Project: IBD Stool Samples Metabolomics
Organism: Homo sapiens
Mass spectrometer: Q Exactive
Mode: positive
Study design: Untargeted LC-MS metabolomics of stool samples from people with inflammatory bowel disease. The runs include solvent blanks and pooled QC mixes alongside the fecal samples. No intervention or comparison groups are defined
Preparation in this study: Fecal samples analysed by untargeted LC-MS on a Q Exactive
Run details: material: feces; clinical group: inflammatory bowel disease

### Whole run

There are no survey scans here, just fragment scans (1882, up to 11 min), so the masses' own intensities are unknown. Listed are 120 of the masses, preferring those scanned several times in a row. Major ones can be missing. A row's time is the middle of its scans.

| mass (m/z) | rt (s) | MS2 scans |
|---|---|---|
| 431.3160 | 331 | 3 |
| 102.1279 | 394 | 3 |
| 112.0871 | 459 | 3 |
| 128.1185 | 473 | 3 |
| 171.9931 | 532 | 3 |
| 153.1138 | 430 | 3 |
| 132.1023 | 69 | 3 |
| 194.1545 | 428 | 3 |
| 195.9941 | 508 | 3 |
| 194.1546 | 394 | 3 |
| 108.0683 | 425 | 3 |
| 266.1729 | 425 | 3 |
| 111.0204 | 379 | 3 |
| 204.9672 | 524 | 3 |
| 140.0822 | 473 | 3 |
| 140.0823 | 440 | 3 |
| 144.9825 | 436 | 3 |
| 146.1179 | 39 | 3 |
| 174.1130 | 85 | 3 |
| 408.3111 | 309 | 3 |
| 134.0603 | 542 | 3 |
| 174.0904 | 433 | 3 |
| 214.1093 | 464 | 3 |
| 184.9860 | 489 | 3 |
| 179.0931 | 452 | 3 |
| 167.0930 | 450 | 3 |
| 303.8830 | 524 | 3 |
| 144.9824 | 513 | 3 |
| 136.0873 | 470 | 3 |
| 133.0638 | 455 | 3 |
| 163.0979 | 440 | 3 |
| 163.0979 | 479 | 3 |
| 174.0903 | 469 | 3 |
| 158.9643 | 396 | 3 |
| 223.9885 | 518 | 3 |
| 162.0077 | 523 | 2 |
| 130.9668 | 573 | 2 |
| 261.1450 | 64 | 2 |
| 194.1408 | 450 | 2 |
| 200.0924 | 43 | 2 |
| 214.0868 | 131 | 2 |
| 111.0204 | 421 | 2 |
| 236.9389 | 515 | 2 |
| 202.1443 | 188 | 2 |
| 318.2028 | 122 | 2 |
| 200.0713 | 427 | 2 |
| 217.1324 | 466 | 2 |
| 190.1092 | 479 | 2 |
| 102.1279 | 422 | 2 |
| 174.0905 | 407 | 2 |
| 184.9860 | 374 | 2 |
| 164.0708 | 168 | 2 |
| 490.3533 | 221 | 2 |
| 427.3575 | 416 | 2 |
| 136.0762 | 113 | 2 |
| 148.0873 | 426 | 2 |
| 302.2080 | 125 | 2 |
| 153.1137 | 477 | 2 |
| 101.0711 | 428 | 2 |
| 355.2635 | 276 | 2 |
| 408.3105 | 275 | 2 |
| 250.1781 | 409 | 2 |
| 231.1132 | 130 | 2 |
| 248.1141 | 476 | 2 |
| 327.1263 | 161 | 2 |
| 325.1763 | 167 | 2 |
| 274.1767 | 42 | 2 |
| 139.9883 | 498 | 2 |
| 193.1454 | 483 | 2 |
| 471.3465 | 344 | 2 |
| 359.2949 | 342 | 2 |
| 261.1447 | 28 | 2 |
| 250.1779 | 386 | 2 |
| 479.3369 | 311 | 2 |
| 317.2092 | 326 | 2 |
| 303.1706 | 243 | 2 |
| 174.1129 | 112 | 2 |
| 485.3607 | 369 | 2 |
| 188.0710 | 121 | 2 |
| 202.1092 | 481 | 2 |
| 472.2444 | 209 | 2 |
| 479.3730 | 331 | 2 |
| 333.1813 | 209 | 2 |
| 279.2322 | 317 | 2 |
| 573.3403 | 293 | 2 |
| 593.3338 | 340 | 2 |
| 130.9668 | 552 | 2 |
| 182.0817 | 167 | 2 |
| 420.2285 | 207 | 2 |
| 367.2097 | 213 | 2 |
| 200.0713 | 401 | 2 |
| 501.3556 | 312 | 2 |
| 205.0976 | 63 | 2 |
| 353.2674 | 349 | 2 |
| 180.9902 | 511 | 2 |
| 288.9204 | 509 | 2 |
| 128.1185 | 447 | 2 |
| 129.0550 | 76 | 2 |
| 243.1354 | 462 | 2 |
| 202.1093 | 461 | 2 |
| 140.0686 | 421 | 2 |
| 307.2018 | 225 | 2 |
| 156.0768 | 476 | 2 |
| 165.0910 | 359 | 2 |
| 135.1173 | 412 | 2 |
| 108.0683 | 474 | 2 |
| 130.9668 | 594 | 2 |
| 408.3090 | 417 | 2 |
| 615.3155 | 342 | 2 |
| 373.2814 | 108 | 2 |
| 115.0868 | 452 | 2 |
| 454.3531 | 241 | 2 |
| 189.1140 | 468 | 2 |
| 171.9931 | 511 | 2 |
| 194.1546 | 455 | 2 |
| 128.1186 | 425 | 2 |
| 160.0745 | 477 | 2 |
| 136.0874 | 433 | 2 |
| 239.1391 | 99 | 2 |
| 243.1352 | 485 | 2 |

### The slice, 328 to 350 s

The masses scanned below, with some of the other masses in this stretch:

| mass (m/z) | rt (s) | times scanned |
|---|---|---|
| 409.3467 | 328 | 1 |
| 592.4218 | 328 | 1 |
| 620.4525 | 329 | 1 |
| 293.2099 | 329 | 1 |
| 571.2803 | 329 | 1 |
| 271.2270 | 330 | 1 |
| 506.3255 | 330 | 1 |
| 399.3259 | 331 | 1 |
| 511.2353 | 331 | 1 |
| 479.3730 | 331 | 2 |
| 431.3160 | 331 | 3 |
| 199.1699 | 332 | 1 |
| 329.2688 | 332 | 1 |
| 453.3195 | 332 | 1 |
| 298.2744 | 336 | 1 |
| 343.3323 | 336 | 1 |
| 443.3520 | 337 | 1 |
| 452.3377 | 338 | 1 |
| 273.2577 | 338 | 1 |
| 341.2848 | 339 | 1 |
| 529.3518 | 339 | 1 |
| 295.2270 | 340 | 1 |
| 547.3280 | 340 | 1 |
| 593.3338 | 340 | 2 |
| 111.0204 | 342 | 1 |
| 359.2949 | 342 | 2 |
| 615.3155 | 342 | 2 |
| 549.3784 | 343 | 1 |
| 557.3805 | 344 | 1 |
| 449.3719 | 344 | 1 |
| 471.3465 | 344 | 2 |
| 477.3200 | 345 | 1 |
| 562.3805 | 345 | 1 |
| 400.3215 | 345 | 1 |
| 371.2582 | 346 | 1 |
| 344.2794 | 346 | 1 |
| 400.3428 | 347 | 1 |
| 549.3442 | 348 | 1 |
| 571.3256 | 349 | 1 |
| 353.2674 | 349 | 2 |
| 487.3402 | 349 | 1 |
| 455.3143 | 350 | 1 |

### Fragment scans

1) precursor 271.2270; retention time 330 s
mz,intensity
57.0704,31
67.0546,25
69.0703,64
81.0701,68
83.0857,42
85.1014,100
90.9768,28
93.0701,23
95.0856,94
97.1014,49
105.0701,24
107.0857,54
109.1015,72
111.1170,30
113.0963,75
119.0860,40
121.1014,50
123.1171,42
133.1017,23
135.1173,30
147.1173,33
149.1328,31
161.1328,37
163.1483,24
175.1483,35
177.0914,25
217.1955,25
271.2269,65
Ion C16H31O3+, likely [M+H]+ of C16H30O3; structure open.
Assigned peaks: 57.0704 C4H9+ | 67.0546 C5H7+ | 69.0703 C5H9+ | 81.0701 C6H9+ | 83.0857 C6H11+ | 85.1014 C6H13+ | 93.0701 C7H9+ | 95.0856 C7H11+ | 97.1014 C7H13+ | 105.0701 C8H9+ | 107.0857 C8H11+ | 109.1015 C8H13+ | 111.1170 C8H15+ | 113.0963 C7H13O+ | 119.0860 C9H11+ | 121.1014 C9H13+ | 123.1171 C9H15+ | 133.1017 C10H13+ | 135.1173 C10H15+ | 147.1173 C11H15+ | 149.1328 C11H17+ | 175.1483 C13H19+ | 217.1955 C16H25+ (loss of 3 H2O) | 271.2269 C16H31O3+ (precursor)

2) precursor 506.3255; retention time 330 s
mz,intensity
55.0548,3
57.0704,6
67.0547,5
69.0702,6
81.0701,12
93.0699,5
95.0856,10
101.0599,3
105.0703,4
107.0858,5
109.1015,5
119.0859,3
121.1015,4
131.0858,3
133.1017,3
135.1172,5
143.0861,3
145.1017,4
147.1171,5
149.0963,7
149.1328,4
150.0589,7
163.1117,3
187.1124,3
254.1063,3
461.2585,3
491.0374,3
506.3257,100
Ion C30H45NNaO4+, likely [M+Na]+ of C30H45NO4; structure open. This ion alone may not settle the call.
Assigned peaks: 55.0548 C4H7+ | 57.0704 C4H9+ | 67.0547 C5H7+ | 69.0702 C5H9+ | 81.0701 C6H9+ | 93.0699 C7H9+ | 95.0856 C7H11+ | 101.0599 C5H9O2+ | 105.0703 C8H9+ | 107.0858 C8H11+ | 109.1015 C8H13+ | 119.0859 C9H11+ | 121.1015 C9H13+ | 131.0858 C10H11+ | 133.1017 C10H13+ | 135.1172 C10H15+ | 143.0861 C11H11+ | 145.1017 C11H13+ | 147.1171 C11H15+ | 149.0963 C10H13O+ | 149.1328 C11H17+ | 163.1117 C11H15O+ | 187.1124 C13H15O+ | 506.3257 C30H45NNaO4+ (precursor)

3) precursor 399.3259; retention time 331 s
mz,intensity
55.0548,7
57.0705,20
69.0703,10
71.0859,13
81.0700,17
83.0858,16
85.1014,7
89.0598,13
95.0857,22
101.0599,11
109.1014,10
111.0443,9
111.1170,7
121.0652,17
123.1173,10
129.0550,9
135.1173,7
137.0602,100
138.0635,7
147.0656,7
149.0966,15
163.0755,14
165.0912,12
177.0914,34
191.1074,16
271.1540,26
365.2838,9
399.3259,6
Ion C27H43O2+, likely [M+H]+ of C27H42O2; structure open. Likely class: Prenol lipids.
Ranked candidates for C27H42O2 [M+H]+: CC(C)=CCCC(C)=CCCC(C)CCCC1(C)CCc2cc(O)cc(C)c2O1: 42% | none of these: 58%
Assigned peaks: 55.0548 C4H7+ | 57.0705 C4H9+ | 69.0703 C5H9+ | 71.0859 C5H11+ | 81.0700 C6H9+ | 83.0858 C6H11+ | 85.1014 C6H13+ | 95.0857 C7H11+ | 101.0599 C5H9O2+ | 109.1014 C8H13+ | 111.0443 C6H7O2+ | 111.1170 C8H15+ | 121.0652 C8H9O+ | 123.1173 C9H15+ | 135.1173 C10H15+ | 137.0602 C8H9O2+ | 149.0966 C10H13O+ | 163.0755 C10H11O2+ | 165.0912 C10H13O2+ | 177.0914 C11H13O2+ | 191.1074 C12H15O2+ | 365.2838 C26H37O+ | 399.3259 C27H43O2+ (precursor)

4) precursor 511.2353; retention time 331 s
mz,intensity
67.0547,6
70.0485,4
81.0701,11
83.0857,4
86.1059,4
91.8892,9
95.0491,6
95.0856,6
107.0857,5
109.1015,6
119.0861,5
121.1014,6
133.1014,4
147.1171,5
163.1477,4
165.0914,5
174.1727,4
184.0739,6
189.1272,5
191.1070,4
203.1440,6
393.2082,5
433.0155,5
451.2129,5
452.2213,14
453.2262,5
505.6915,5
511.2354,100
Small ions: 147.1171 C11H15+, 133.1014 C10H13+, 121.1014 C9H13+, 119.0861 C9H11+, 109.1015 C8H13+, 107.0857 C8H11+, 95.0856 C7H11+, 95.0491 C6H7O+, 83.0857 C6H11+, 81.0701 C6H9+, 67.0547 C5H7+. No confident formula. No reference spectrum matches.

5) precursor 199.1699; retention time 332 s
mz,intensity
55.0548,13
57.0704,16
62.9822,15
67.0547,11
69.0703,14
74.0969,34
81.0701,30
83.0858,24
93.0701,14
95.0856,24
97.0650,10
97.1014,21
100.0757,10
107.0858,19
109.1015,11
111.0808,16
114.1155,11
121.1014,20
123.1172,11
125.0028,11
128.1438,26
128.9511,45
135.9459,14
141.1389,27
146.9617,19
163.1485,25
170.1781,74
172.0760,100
Ion C12H23O2+, likely [M+H]+ of C12H22O2; structure open. Much of the strong signal is not assigned to this ion.

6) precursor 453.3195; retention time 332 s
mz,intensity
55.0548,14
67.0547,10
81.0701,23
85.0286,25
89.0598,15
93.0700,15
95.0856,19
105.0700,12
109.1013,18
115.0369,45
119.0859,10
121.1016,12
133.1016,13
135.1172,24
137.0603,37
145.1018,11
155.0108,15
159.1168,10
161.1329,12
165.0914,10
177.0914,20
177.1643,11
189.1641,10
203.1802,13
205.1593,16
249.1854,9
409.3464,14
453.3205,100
Ion C24H46NaO6+, likely [M+Na]+ of C24H46O6; structure open. A better scan would help confirm this.
Assigned peaks: 55.0548 C4H7+ | 67.0547 C5H7+ | 81.0701 C6H9+ | 85.0286 C4H5O2+ | 93.0700 C7H9+ | 95.0856 C7H11+ | 105.0700 C8H9+ | 109.1013 C8H13+ | 115.0369 C3H8NaO3+ | 119.0859 C9H11+ | 121.1016 C9H13+ | 133.1016 C10H13+ | 135.1172 C10H15+ | 137.0603 C8H9O2+ | 145.1018 C11H13+ | 159.1168 C12H15+ | 161.1329 C12H17+ | 165.0914 C10H13O2+ | 177.0914 C11H13O2+ | 177.1643 C13H21+ | 189.1641 C14H21+ | 203.1802 C15H23+ | 205.1593 C14H21O+ | 249.1854 C16H25O2+ | 453.3205 C24H46NaO6+ (precursor)

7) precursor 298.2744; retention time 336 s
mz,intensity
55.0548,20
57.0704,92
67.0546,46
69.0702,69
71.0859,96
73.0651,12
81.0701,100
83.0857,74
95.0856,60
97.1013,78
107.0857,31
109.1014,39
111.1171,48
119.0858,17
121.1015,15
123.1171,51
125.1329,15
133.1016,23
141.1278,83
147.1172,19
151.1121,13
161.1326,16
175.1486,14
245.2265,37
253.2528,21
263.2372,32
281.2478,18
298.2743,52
Ion formula C18H36NO2+; adduct and structure open. Likely class: Fatty Acyls.
Assigned peaks: 55.0548 C4H7+ | 57.0704 C4H9+ | 67.0546 C5H7+ | 69.0702 C5H9+ | 71.0859 C5H11+ | 73.0651 C4H9O+ | 81.0701 C6H9+ | 83.0857 C6H11+ | 95.0856 C7H11+ | 97.1013 C7H13+ | 107.0857 C8H11+ | 109.1014 C8H13+ | 111.1171 C8H15+ | 119.0858 C9H11+ | 121.1015 C9H13+ | 123.1171 C9H15+ | 125.1329 C9H17+ | 133.1016 C10H13+ | 141.1278 C9H17O+ | 147.1172 C11H15+ | 151.1121 C10H15O+ | 161.1326 C12H17+ | 245.2265 C18H29+ (loss of 2 H2O + NH3) | 253.2528 C17H33O+ (loss of CH3NO) | 263.2372 C18H31O+ (loss of H2O + NH3) | 281.2478 C18H33O2+ (loss of NH3) | 298.2743 C18H36NO2+ (precursor)

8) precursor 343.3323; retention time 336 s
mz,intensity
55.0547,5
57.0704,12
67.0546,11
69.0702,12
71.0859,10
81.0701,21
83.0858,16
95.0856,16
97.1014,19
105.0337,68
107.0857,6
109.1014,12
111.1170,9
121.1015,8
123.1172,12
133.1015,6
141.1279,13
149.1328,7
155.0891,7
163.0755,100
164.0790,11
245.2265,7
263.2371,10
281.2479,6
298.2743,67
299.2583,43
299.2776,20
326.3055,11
Level 4: C20H42N2O2 | [M+H]+.
Assigned peaks: 55.0547 C4H7+ | 57.0704 C4H9+ | 67.0546 C5H7+ | 69.0702 C5H9+ | 71.0859 C5H11+ | 81.0701 C6H9+ | 83.0858 C6H11+ | 95.0856 C7H11+ | 97.1014 C7H13+ | 107.0857 C8H11+ | 109.1014 C8H13+ | 111.1170 C8H15+ | 121.1015 C9H13+ | 123.1172 C9H15+ | 133.1015 C10H13+ | 141.1279 C9H17O+ | 149.1328 C11H17+ | 298.2743 C18H36NO2+ (loss of C2H7N) | 326.3055 C20H40NO2+ (loss of NH3)

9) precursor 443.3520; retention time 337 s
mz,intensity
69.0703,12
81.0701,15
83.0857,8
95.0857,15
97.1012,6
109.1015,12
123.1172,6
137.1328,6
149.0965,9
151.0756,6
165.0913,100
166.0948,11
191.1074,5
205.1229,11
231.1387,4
Ion formula C29H47O3+; adduct and structure open. Likely class: Prenol lipids.
Assigned peaks: 69.0703 C5H9+ | 81.0701 C6H9+ | 83.0857 C6H11+ | 95.0857 C7H11+ | 97.1012 C7H13+ | 109.1015 C8H13+ | 123.1172 C9H15+ | 137.1328 C10H17+ | 149.0965 C10H13O+ | 151.0756 C9H11O2+ | 165.0913 C10H13O2+ | 191.1074 C12H15O2+ | 205.1229 C13H17O2+ | 231.1387 C15H19O2+

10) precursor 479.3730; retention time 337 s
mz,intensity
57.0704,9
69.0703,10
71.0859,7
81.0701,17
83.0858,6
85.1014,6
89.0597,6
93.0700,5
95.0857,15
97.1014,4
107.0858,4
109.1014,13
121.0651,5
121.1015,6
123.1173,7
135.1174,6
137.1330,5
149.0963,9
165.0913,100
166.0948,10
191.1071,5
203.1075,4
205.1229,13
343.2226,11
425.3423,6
Ion C29H51O5+, likely [M+H]+ of C29H50O5; structure open.
Assigned peaks: 57.0704 C4H9+ | 69.0703 C5H9+ | 71.0859 C5H11+ | 81.0701 C6H9+ | 83.0858 C6H11+ | 85.1014 C6H13+ | 93.0700 C7H9+ | 95.0857 C7H11+ | 97.1014 C7H13+ | 107.0858 C8H11+ | 109.1014 C8H13+ | 121.0651 C8H9O+ | 121.1015 C9H13+ | 123.1173 C9H15+ | 135.1174 C10H15+ | 137.1330 C10H17+ | 149.0963 C10H13O+ | 165.0913 C10H13O2+ | 191.1071 C12H15O2+ | 203.1075 C13H15O2+ | 205.1229 C13H17O2+ | 425.3423 C29H45O2+ (loss of 3 H2O)

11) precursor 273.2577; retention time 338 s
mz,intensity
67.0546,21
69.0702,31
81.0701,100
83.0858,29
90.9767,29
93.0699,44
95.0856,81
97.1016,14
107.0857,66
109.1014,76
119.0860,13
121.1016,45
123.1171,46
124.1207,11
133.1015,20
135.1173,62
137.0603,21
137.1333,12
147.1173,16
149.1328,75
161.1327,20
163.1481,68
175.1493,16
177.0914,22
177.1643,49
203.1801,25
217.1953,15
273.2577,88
Ion formula C20H33+; adduct and structure open.
Assigned peaks: 67.0546 C5H7+ | 69.0702 C5H9+ | 81.0701 C6H9+ | 83.0858 C6H11+ | 93.0699 C7H9+ | 95.0856 C7H11+ | 97.1016 C7H13+ | 107.0857 C8H11+ | 109.1014 C8H13+ | 119.0860 C9H11+ | 121.1016 C9H13+ | 123.1171 C9H15+ | 133.1015 C10H13+ | 135.1173 C10H15+ | 137.1333 C10H17+ | 147.1173 C11H15+ | 149.1328 C11H17+ | 161.1327 C12H17+ | 163.1481 C12H19+ | 175.1493 C13H19+ (loss of C7H14) | 177.1643 C13H21+ (loss of C7H12) | 203.1801 C15H23+ (loss of C5H10) | 217.1953 C16H25+ (loss of C4H8) | 273.2577 C20H33+ (precursor)

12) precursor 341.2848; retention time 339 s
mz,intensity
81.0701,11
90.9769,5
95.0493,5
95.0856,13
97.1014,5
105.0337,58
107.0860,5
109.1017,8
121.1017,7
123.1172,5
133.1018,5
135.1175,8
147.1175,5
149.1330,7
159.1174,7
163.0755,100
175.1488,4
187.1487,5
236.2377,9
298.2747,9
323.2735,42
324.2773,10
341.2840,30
Tentative composition C24H37O+.
Ranked candidates for C24H36O [M+H]+: C#CCC(C)C1CCC2C3CC=C4CC(O)CCC4(C)C3CCC12C: 18% | none of these: 82%
Assigned peaks: 81.0701 C6H9+ | 95.0493 C6H7O+ | 95.0856 C7H11+ | 97.1014 C7H13+ | 105.0337 C7H5O+ | 107.0860 C8H11+ | 109.1017 C8H13+ | 121.1017 C9H13+ | 123.1172 C9H15+ | 133.1018 C10H13+ | 135.1175 C10H15+ | 147.1175 C11H15+ | 149.1330 C11H17+ | 159.1174 C12H15+ | 175.1488 C13H19+ | 187.1487 C14H19+ | 323.2735 C24H35+ (loss of H2O) | 341.2840 C24H37O+ (precursor)

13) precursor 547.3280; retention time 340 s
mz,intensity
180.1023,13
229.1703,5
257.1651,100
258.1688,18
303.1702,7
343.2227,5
Candidate ion formulas, none certain: C32H43N4O4+ 0.12. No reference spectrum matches.

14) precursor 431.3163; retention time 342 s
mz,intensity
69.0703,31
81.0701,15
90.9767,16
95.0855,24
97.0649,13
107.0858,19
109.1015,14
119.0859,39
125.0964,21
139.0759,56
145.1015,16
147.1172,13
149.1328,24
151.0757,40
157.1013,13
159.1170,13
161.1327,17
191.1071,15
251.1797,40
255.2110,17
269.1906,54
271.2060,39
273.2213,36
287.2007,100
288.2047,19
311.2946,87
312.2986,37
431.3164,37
[M+H]+ of C27H42O4; probably Ruscogenin, CC1CCC2(OC1)OC1CC3C4CC=C5CC(O)CC(O)C5(C)C4CCC3(C)C1C2C or a near isomer.
Ranked candidates for C27H42O4 [M+H]+: Yuccagenin, CC1CCC2(OC1)OC1CC3C4CC=C5CC(O)C(O)CC5(C)C4CCC3(C)C1C2C: 7% | Ruscogenin, CC1CCC2(OC1)OC1CC3C4CC=C5CC(O)CC(O)C5(C)C4CCC3(C)C1C2C: 7% | none of these: 86%
Assigned peaks: 69.0703 C5H9+ | 81.0701 C6H9+ | 95.0855 C7H11+ | 97.0649 C6H9O+ | 107.0858 C8H11+ | 109.1015 C8H13+ | 119.0859 C9H11+ | 125.0964 C8H13O+ | 139.0759 C8H11O2+ | 145.1015 C11H13+ | 147.1172 C11H15+ | 149.1328 C11H17+ | 151.0757 C9H11O2+ | 157.1013 C12H13+ | 159.1170 C12H15+ | 161.1327 C12H17+ | 191.1071 C12H15O2+ | 255.2110 C19H27+ | 269.1906 C19H25O+ | 271.2060 C19H27O+ | 273.2213 C19H29O+ | 287.2007 C19H27O2+ | 311.2946 C20H39O2+ | 431.3164 C27H43O4+ (precursor)

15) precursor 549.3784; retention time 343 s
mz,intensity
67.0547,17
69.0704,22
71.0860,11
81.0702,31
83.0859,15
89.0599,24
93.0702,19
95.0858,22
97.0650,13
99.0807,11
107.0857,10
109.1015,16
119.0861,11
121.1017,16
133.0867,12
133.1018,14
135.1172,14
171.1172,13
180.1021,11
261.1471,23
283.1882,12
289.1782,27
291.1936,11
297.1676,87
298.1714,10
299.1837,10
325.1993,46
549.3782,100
Tentative composition C32H53O7+. This ion alone may not settle the call.
Assigned peaks: 67.0547 C5H7+ | 69.0704 C5H9+ | 71.0860 C5H11+ | 81.0702 C6H9+ | 83.0859 C6H11+ | 93.0702 C7H9+ | 95.0858 C7H11+ | 97.0650 C6H9O+ | 99.0807 C6H11O+ | 107.0857 C8H11+ | 109.1015 C8H13+ | 119.0861 C9H11+ | 121.1017 C9H13+ | 133.1018 C10H13+ | 135.1172 C10H15+ | 171.1172 C13H15+ | 549.3782 C32H53O7+ (precursor)

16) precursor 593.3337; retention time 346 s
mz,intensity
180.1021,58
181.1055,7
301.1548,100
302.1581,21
Ion formula C33H45N4O6+; adduct and structure open. Likely class: Tetrapyrroles and derivatives.
Assigned peaks: 180.1021 C10H14NO2+ | 301.1548 C17H21N2O3+

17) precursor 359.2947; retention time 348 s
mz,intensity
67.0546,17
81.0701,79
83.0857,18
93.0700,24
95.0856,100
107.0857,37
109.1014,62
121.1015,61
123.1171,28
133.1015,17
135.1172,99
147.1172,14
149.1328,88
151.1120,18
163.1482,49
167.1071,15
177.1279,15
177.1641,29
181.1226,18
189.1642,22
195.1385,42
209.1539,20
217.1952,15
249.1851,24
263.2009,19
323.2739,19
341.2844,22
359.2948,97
Ion formula C24H39O2+; adduct and structure open. Likely class: Steroids and steroid derivatives.
Assigned peaks: 67.0546 C5H7+ | 81.0701 C6H9+ | 83.0857 C6H11+ | 93.0700 C7H9+ | 95.0856 C7H11+ | 107.0857 C8H11+ | 109.1014 C8H13+ | 121.1015 C9H13+ | 123.1171 C9H15+ | 133.1015 C10H13+ | 135.1172 C10H15+ | 147.1172 C11H15+ | 149.1328 C11H17+ | 151.1120 C10H15O+ | 163.1482 C12H19+ | 167.1071 C10H15O2+ | 177.1279 C12H17O+ | 177.1641 C13H21+ | 181.1226 C11H17O2+ | 189.1642 C14H21+ | 195.1385 C12H19O2+ | 209.1539 C13H21O2+ | 217.1952 C16H25+ | 249.1851 C16H25O2+ | 263.2009 C17H27O2+ (loss of C7H12) | 323.2739 C24H35+ (loss of 2 H2O) | 341.2844 C24H37O+ (loss of H2O) | 359.2948 C24H39O2+ (precursor)

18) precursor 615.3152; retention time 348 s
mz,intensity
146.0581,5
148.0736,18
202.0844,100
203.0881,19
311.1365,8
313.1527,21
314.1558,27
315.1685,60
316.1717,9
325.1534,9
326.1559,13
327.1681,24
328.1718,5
Ion C33H44N4NaO6+, likely [M+Na]+ of C33H44N4O6; structure open.
Ranked candidates for C33H44N4O6 [M+Na]+: C=CC1=C(C)C(Cc2[nH]c(CC3=C(CCC(=O)O)C(C)C(=CC4NC(=O)C(C)C4CC)N3)c(CCC(=O)O)c2C)NC1=O: 14% | none of these: 86%
Assigned peaks: 146.0581 C7H9NNaO+ | 148.0736 C7H11NNaO+ | 202.0844 C10H13NNaO2+ | 313.1527 C16H22N2NaO3+ | 315.1685 C16H24N2NaO3+ | 325.1534 C17H22N2NaO3+ | 327.1681 C17H24N2NaO3+

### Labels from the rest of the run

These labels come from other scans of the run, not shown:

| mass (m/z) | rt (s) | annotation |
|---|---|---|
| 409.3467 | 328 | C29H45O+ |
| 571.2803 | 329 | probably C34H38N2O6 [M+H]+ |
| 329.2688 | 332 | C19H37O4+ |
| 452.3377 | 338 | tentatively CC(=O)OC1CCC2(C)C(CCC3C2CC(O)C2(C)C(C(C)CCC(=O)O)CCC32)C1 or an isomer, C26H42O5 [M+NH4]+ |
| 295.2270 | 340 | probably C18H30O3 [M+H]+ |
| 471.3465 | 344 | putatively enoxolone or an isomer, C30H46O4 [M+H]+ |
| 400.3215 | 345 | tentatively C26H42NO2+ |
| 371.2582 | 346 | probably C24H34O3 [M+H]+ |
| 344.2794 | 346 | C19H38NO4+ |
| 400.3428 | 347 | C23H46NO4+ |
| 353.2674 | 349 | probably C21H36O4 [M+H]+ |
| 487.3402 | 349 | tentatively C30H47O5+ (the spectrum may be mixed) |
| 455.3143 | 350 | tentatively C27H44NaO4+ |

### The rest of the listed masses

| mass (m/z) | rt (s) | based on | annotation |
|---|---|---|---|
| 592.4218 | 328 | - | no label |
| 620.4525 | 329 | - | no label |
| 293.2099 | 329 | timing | probably [M+Na]+ of the molecule that gives 271.2270 (C16H30O3) |
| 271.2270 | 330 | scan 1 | probably C16H30O3 [M+H]+ |
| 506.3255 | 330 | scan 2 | probably C30H45NO4 [M+Na]+ |
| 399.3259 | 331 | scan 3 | probably C27H42O2 [M+H]+ |
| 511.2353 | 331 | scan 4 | no label |
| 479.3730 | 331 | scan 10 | probably C29H50O5 [M+H]+ |
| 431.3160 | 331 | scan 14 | likely Ruscogenin or an isomer, C27H42O4 [M+H]+ |
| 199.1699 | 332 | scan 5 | probably C12H22O2 [M+H]+ (the spectrum may be mixed) |
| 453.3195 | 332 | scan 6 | probably C24H46O6 [M+Na]+ |
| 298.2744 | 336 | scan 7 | C18H36NO2+ |
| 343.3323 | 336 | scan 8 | probably C20H42N2O2 [M+H]+ |
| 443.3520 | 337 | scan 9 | C29H47O3+ |
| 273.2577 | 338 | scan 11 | C20H33+ |
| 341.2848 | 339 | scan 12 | tentatively C24H37O+ |
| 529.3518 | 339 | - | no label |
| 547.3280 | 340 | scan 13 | no label |
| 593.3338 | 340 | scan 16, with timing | probably [M+H]+ of the molecule that gives 615.3155 (C33H44N4O6) |
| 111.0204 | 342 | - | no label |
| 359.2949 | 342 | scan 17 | C24H39O2+ |
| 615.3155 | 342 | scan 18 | probably C33H44N4O6 [M+Na]+ |
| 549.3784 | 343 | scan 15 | tentatively C32H53O7+ |
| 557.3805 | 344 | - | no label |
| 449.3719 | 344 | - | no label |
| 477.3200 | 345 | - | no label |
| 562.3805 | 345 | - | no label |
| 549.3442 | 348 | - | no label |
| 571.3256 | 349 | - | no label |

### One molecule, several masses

- At 330 s, 2 masses probably come from one molecule, C16H30O3: 271.2270 [M+H]+ and 293.2099 [M+Na]+.
- At 342 s, 2 masses probably come from one molecule, C33H44N4O6: 615.3155 [M+Na]+ and 593.3338 [M+H]+.